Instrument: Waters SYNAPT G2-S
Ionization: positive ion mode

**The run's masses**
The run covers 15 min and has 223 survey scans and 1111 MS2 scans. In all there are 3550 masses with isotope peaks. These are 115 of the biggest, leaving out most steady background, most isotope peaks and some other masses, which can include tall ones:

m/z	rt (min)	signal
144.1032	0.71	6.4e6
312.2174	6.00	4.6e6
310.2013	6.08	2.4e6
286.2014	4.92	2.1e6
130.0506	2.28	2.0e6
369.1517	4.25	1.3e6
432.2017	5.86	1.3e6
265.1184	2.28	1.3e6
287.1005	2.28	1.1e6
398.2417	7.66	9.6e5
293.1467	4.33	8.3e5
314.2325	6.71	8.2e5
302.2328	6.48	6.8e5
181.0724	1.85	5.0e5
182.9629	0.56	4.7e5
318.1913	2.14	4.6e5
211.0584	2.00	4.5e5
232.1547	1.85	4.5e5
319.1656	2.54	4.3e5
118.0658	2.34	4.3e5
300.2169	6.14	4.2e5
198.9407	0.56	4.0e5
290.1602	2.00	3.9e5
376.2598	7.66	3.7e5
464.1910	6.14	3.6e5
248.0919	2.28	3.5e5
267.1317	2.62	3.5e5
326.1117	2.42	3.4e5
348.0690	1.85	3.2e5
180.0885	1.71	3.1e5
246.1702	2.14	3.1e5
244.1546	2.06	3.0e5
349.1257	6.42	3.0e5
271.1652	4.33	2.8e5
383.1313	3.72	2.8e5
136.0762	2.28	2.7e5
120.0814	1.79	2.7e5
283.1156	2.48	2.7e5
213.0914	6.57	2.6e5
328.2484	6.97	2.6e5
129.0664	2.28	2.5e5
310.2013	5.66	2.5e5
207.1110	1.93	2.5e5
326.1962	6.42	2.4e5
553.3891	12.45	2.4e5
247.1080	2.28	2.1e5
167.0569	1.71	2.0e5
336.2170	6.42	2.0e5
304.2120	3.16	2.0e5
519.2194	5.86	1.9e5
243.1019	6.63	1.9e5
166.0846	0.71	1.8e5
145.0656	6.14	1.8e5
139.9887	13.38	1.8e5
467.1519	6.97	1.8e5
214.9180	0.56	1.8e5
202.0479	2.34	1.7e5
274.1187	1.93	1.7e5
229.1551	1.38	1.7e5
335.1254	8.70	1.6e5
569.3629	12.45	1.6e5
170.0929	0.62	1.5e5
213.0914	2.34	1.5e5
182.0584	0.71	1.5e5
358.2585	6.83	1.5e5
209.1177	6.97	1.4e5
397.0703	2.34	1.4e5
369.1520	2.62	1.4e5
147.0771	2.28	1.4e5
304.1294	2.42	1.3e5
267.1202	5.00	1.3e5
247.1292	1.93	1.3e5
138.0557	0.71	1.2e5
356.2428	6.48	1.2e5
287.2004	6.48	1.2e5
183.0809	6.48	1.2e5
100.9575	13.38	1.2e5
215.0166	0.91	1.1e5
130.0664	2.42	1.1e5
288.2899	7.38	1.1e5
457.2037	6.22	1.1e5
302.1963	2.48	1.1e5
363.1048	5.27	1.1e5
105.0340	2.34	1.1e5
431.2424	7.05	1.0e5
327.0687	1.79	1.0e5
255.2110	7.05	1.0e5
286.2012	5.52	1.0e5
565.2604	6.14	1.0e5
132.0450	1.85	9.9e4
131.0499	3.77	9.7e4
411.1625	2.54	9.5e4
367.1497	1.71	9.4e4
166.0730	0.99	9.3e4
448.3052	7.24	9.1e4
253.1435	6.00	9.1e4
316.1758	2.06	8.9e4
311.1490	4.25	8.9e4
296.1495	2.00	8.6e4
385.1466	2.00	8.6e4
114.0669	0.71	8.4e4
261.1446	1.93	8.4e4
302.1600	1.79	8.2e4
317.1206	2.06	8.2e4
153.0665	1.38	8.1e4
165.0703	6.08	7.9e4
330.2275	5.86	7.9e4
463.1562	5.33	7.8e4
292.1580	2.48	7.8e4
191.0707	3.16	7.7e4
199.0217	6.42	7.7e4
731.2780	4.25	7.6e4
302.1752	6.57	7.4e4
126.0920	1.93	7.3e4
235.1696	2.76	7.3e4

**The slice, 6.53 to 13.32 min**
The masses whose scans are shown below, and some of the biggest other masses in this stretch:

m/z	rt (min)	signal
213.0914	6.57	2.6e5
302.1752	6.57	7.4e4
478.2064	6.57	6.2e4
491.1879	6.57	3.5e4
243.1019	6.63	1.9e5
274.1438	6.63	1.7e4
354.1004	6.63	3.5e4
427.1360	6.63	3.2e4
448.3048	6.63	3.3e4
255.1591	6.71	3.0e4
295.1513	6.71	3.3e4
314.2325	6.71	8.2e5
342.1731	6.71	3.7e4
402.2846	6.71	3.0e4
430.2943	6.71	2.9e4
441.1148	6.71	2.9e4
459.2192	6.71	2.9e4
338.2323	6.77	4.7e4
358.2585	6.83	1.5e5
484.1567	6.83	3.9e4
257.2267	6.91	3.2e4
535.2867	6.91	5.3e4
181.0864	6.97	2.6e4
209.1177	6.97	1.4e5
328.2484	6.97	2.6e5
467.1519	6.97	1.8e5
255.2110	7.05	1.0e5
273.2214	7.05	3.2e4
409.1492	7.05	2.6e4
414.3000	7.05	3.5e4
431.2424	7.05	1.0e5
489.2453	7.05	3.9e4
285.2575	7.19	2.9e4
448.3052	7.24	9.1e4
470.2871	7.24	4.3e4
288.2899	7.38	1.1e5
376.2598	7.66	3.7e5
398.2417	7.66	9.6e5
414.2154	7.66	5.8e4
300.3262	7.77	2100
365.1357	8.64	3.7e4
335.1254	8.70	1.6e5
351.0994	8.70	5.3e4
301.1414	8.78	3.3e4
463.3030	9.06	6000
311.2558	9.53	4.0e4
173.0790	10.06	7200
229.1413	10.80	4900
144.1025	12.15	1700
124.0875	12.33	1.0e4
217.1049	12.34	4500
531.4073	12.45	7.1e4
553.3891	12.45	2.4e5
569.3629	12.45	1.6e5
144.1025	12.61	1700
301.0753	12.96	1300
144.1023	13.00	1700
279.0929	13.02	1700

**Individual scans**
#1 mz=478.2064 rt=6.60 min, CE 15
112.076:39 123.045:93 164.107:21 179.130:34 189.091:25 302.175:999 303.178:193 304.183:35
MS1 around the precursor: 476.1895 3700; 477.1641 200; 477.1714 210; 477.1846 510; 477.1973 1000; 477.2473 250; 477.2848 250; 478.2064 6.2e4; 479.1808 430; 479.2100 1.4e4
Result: Best ion formula, uncertain: C24H32NO9+. (p = 0.79).
Annotated peaks:
- 302.175 C18H24NO3+
- 123.045 C7H7O2+

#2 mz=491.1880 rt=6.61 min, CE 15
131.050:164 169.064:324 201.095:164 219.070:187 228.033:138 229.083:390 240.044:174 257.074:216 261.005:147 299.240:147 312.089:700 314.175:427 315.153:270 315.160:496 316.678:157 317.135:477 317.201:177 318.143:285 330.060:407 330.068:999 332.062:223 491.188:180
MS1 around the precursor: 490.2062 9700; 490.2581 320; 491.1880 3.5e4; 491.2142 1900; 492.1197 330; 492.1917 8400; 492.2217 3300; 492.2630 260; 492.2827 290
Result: Best ion formula, uncertain: C23H32NaO10+. A better scan would help confirm this.

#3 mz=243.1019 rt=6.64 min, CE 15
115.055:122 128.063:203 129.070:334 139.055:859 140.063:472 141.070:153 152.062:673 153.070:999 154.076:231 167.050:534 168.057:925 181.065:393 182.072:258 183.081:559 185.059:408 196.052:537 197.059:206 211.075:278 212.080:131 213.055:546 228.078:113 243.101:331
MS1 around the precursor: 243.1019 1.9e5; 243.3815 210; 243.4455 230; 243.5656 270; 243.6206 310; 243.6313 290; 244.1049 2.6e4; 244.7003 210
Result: Composition C15H15O3+; not identified further. (p = 1.00).
Annotated peaks:
- 243.101 C15H15O3+ precursor
- 213.055 C13H9O3+ (C2H6 lost)
- 211.075 C14H11O2+ (CH4O lost)
- 197.059 C13H9O2+ (C2H6O lost)
- 185.059 C12H9O2+ (C3H6O lost)
- 183.081 C13H11O+ (C2H4O2 lost)
- 181.065 C13H9O+ (C2H6O2 lost)
- 167.050 C12H7O+ (C3H8O2 lost)
- 153.070 C12H9+ (C3H6O3 lost)
- 141.070 C11H9+
- 139.055 C11H7+
- 129.070 C10H9+
- 115.055 C9H7+

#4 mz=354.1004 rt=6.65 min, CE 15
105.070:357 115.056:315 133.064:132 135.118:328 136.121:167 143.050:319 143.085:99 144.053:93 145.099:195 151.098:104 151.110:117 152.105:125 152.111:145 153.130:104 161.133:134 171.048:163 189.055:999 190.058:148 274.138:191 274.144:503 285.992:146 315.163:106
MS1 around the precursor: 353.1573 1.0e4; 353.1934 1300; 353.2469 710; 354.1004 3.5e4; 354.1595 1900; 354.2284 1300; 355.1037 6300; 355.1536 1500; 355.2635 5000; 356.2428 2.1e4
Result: Best ion formula, uncertain: C16H20NO6S+. (p = 0.59).
Possible structures for C16H19NO6S [M+H]+ (probability):
- Cc1ccc(C=CC(=O)O)cc1S(=O)(=O)N1CCC(C(=O)O)CC1 (13%)
- other (87%)
Annotated peaks:
- 274.144 C16H20NO3+ (SO3 lost)
- 189.055 C11H9O3+
- 171.048 C8H11O2S+
- 161.133 C12H17+
- 143.085 C11H11+
- 143.050 C10H7O+
- 135.118 C10H15+
- 133.064 C9H9O+
- 115.056 C9H7+
- 105.070 C8H9+

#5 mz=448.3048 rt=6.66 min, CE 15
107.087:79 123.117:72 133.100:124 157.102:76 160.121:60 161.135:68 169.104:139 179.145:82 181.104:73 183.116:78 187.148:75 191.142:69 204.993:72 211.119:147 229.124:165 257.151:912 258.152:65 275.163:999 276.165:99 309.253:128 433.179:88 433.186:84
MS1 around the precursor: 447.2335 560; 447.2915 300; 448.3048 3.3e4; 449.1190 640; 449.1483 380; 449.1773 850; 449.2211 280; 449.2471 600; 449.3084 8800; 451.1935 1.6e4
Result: Best ion formula, uncertain: C26H42NO5+. (p = 0.54).
Annotated peaks:
- 275.163 C17H23O3+
- 229.124 C15H17O2+
- 191.142 C13H19O+
- 187.148 C14H19+
- 183.116 C14H15+
- 179.145 C12H19O+
- 157.102 C12H13+
- 133.100 C10H13+
- 123.117 C9H15+
- 107.087 C8H11+

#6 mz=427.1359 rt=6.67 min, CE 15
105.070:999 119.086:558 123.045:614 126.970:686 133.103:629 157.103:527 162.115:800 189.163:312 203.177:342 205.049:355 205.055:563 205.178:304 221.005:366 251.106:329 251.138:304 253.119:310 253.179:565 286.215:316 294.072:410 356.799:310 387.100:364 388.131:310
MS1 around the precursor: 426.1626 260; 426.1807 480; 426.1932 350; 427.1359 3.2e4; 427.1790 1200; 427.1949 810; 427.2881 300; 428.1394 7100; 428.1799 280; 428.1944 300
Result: Best ion formula, uncertain: C21H24NaO8+.

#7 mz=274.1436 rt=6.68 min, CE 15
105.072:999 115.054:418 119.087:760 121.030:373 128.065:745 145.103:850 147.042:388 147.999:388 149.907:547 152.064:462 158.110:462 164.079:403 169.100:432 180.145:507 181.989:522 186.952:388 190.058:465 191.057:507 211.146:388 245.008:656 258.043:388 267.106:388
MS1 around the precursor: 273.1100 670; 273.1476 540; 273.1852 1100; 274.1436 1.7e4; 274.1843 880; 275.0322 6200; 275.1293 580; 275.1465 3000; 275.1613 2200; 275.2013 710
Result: Comes out with scan 4, whose fragments include this mass, so it may be a piece formed before the scan. Going by this scan only: Best ion formula, uncertain: C16H20NO3+. Much of the strong signal is not assigned to this ion.

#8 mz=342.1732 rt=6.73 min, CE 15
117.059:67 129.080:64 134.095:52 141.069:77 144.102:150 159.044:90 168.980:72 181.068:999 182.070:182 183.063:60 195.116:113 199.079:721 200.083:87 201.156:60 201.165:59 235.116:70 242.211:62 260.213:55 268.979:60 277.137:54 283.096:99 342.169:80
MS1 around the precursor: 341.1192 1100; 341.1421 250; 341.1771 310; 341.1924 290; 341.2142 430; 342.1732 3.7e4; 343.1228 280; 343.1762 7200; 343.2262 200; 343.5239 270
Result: C17H28NO4S+; most likely C17H27NO4S as [M+H]+. No structure assigned. A better scan would help confirm this. (p = 0.83).
Possible structures for C17H27NO4S [M+H]+ (probability):
- CCCCCc1ccc(C(=O)OC(CC(=O)[O-])C[N+](C)(C)C)s1 (in silico) (16%)
- other (84%)
Annotated peaks:
- 242.211 C14H28NO2+ (C3O2S lost)
- 235.116 C14H19OS+
- 201.165 C15H21+
- 199.079 C10H15O2S+
- 195.116 C15H15+
- 181.068 C10H13OS+
- 159.044 C10H7O2+
- 144.102 C7H14NO2+
- 141.069 C11H9+

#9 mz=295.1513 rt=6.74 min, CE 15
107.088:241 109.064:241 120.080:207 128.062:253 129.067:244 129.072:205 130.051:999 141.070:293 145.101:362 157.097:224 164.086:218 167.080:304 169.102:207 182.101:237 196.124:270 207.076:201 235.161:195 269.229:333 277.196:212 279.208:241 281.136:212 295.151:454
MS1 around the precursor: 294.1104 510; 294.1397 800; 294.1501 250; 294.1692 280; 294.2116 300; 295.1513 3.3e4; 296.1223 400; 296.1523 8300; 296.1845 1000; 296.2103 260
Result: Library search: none. No confident formula. Fragments with one fitting formula: 169.102 C13H13+, 141.070 C11H9+.

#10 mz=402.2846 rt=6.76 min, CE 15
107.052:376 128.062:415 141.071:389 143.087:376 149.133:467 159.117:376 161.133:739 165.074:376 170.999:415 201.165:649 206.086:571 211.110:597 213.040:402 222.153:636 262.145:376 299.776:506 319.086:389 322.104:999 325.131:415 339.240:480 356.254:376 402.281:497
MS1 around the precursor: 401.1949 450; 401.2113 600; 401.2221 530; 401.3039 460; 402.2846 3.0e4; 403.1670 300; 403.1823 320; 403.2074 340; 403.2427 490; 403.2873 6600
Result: Best ion formula, uncertain: C21H40NO6+. This spectrum alone may not be enough to confirm it.

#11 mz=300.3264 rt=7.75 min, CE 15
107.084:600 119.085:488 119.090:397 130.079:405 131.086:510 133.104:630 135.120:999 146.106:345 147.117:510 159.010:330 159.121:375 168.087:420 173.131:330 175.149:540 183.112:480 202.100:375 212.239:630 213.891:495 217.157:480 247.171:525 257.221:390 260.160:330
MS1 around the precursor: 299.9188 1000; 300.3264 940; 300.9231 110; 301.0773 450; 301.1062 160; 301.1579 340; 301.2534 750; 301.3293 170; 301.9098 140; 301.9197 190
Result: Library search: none. No confident formula. The spectrum may be mixed.

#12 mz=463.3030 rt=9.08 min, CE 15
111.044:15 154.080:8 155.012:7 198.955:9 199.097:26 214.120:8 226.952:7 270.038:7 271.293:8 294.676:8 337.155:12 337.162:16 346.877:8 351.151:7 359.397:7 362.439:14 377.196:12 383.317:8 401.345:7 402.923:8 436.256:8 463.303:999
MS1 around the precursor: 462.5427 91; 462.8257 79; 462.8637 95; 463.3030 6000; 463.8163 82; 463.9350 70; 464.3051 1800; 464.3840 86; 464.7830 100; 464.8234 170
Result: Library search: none. Tentative formulas, best first: C27H43O6+, score 0.14.

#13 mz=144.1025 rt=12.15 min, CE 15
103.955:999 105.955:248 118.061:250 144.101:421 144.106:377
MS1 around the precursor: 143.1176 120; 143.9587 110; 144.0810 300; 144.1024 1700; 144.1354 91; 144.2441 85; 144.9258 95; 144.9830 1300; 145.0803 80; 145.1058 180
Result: Best ion formula, uncertain: C7H14NO2+. Much of the strong signal is not assigned to this ion.

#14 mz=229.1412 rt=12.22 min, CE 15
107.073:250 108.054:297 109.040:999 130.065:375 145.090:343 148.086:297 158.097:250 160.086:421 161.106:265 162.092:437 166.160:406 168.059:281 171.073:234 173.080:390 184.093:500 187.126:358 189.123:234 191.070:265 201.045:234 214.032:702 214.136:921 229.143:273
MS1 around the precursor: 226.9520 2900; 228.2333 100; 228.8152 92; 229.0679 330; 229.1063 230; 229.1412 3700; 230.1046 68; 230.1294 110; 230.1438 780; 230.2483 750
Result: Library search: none. No confident formula. Neutral losses: C4H8 to 173.080.

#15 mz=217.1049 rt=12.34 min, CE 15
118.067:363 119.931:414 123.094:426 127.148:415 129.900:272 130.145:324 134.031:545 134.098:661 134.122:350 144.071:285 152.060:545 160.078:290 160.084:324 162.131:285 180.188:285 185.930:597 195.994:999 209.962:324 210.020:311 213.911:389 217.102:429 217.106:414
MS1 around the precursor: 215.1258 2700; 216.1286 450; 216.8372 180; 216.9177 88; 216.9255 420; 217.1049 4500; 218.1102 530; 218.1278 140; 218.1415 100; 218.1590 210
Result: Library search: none. No confident formula.

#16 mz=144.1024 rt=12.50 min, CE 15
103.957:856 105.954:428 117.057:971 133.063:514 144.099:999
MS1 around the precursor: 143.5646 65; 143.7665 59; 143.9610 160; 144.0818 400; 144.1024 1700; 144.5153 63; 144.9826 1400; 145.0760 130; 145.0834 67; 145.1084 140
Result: Best ion formula, uncertain: C7H14NO2+.

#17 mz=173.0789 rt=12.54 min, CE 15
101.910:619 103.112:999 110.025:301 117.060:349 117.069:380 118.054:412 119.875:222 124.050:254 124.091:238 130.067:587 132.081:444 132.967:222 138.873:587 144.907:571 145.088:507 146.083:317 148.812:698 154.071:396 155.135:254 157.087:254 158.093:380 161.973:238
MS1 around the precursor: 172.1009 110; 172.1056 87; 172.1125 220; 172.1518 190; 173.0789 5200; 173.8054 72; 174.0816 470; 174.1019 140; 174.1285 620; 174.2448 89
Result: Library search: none. No confident formula.

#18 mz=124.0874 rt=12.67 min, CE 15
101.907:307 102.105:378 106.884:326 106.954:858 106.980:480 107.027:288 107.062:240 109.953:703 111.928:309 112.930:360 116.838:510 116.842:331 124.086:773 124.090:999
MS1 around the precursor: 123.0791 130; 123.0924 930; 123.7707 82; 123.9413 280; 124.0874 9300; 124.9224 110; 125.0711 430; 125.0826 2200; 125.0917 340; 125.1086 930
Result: Best ion formula, uncertain: C6H10N3+. A better scan would help confirm this. Much of the strong signal is not assigned to this ion.

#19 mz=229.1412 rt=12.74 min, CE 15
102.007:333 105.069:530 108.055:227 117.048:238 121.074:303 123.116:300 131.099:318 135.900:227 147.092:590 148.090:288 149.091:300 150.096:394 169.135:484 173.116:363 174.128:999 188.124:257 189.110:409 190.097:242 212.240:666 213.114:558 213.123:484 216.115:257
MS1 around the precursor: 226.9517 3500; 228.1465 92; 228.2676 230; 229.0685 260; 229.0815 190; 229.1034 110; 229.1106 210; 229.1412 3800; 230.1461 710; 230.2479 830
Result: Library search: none. No confident formula.

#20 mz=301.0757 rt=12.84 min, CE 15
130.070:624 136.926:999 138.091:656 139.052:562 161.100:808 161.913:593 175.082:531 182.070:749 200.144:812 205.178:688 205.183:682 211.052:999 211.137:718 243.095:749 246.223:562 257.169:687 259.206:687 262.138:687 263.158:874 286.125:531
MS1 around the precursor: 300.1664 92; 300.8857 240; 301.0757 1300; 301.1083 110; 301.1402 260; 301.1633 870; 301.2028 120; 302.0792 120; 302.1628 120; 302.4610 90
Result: Best ion formula, uncertain: C18H15NaOP+. This ion alone may not settle the call. Much of the strong signal is not assigned to this ion. The spectrum may be mixed.

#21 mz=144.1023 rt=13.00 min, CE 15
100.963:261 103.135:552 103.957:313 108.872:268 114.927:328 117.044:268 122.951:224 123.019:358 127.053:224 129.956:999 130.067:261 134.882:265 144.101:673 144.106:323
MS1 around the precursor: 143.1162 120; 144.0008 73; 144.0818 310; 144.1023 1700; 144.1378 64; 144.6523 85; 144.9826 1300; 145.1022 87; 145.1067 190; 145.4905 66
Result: Composition C7H14NO2+; not identified further. A better scan would help confirm this. Much of the strong signal is not assigned to this ion.

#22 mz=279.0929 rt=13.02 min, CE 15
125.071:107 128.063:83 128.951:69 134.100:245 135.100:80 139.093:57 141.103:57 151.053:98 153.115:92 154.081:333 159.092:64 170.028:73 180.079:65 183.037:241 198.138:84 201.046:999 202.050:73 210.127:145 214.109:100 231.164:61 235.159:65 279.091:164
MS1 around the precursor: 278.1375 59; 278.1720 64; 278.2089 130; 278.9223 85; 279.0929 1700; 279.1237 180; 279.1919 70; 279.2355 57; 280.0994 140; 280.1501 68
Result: [M+H]+ of C18H15OP; a weak lead is Triphenylphosphine oxide, O=P(c1ccccc1)(c1ccccc1)c1ccccc1 or something close to it. (p = 0.60). Likely class: Benzene and substituted derivatives.
Possible structures for C18H15OP [M+H]+ (probability):
- Triphenylphosphine oxide, O=P(c1ccccc1)(c1ccccc1)c1ccccc1 (47%)
- 3-phenyl-1,2-dihydrobenzo[e]phosphindole 3-oxide, O=P1(c2ccccc2)CCc2c1ccc1ccccc21 (5%)
- other (48%)
Annotated peaks:
- 279.091 C18H16OP+ precursor
- 201.046 C12H10OP+ (C6H6 lost)

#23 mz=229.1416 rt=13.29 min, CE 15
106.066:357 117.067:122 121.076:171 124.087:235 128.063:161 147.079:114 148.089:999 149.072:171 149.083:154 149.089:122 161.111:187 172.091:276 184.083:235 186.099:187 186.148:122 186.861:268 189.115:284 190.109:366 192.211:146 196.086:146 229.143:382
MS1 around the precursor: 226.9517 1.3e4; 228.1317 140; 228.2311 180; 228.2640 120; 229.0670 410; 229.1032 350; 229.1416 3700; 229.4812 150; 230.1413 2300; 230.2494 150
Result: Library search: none. No confident formula. Neutral losses: C2H7N to 184.083. Fragments with one fitting formula: 106.066 C7H8N+.

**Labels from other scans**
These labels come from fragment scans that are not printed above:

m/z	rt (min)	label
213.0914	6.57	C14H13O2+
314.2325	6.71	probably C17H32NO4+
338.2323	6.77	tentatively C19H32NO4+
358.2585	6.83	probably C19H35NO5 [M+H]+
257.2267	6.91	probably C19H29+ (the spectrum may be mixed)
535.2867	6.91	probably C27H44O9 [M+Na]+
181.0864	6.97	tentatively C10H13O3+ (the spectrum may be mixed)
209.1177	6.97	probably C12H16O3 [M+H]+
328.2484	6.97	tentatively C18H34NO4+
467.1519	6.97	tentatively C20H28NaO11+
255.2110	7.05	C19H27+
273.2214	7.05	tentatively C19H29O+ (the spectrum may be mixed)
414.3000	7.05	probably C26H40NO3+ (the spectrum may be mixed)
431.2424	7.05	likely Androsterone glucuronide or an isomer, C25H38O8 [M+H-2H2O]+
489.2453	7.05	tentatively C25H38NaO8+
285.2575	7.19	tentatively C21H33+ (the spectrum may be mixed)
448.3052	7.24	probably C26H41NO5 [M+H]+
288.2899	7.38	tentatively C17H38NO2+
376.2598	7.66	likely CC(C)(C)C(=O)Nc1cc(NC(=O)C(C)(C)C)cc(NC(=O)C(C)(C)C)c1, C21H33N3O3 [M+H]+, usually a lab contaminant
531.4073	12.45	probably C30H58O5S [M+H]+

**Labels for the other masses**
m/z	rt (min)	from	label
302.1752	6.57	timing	probably an in-source fragment of the molecule that gives 478.2064 (tentatively C24H32NO9+)
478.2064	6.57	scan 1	tentatively C24H32NO9+
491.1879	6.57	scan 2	tentatively C23H32NaO10+
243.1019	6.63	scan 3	C15H15O3+
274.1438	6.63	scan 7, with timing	C16H20NO3+, probably an in-source fragment of the molecule that gives 354.1004 (tentatively C16H20NO6S+)
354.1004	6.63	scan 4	tentatively C16H20NO6S+
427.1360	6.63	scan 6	tentatively C21H24NaO8+
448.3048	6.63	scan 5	tentatively C26H42NO5+
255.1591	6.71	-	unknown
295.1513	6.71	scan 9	unknown
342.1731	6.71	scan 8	probably C17H27NO4S [M+H]+
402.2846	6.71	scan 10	tentatively C21H40NO6+
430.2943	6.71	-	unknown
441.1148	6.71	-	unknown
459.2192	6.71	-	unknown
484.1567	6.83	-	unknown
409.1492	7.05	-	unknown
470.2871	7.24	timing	probably [M+Na]+ of the molecule that gives 448.3052 (C26H41NO5)
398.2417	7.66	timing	probably [M+Na]+ of the molecule that gives 376.2598 (C21H33N3O3), usually a lab contaminant
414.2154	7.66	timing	probably [M+K]+ of the molecule that gives 376.2598 (C21H33N3O3), usually a lab contaminant
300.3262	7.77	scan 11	unknown
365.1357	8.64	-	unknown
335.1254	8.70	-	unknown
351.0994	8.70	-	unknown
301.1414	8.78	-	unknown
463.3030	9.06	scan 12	unknown
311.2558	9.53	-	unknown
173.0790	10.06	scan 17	unknown
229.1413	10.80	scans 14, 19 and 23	unknown
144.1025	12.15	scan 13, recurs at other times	tentatively C7H14NO2+ (the spectrum may be mixed) (perhaps background, or a peak's tail)
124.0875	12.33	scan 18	tentatively C6H10N3+ (the spectrum may be mixed)
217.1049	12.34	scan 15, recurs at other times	unknown (perhaps background, or a peak's tail)
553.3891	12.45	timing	probably [M+Na]+ of the molecule that gives 531.4073 (C30H58O5S)
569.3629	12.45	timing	probably [M+K]+ of the molecule that gives 531.4073 (C30H58O5S)
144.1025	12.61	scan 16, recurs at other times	tentatively C7H14NO2+ (perhaps background, or a peak's tail)
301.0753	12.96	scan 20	tentatively C18H15NaOP+ (the spectrum may be mixed)
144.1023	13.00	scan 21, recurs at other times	probably C7H14NO2+ (the spectrum may be mixed) (perhaps background, or a peak's tail)
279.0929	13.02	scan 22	tentatively Triphenylphosphine oxide or an isomer, C18H15OP [M+H]+, usually a lab contaminant

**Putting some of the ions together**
- At 7.24 min, 2 masses probably come from one molecule, C26H41NO5: 448.3052 [M+H]+ and 470.2871 [M+Na]+.
- At 7.66 min, 3 masses probably come from one molecule, likely CC(C)(C)C(=O)Nc1cc(NC(=O)C(C)(C)C)cc(NC(=O)C(C)(C)C)c1 (C21H33N3O3), usually a lab contaminant: 376.2598 [M+H]+, 398.2417 [M+Na]+ and 414.2154 [M+K]+.
- At 12.45 min, 3 masses probably come from one molecule, C30H58O5S: 531.4073 [M+H]+, 553.3891 [M+Na]+ and 569.3629 [M+K]+.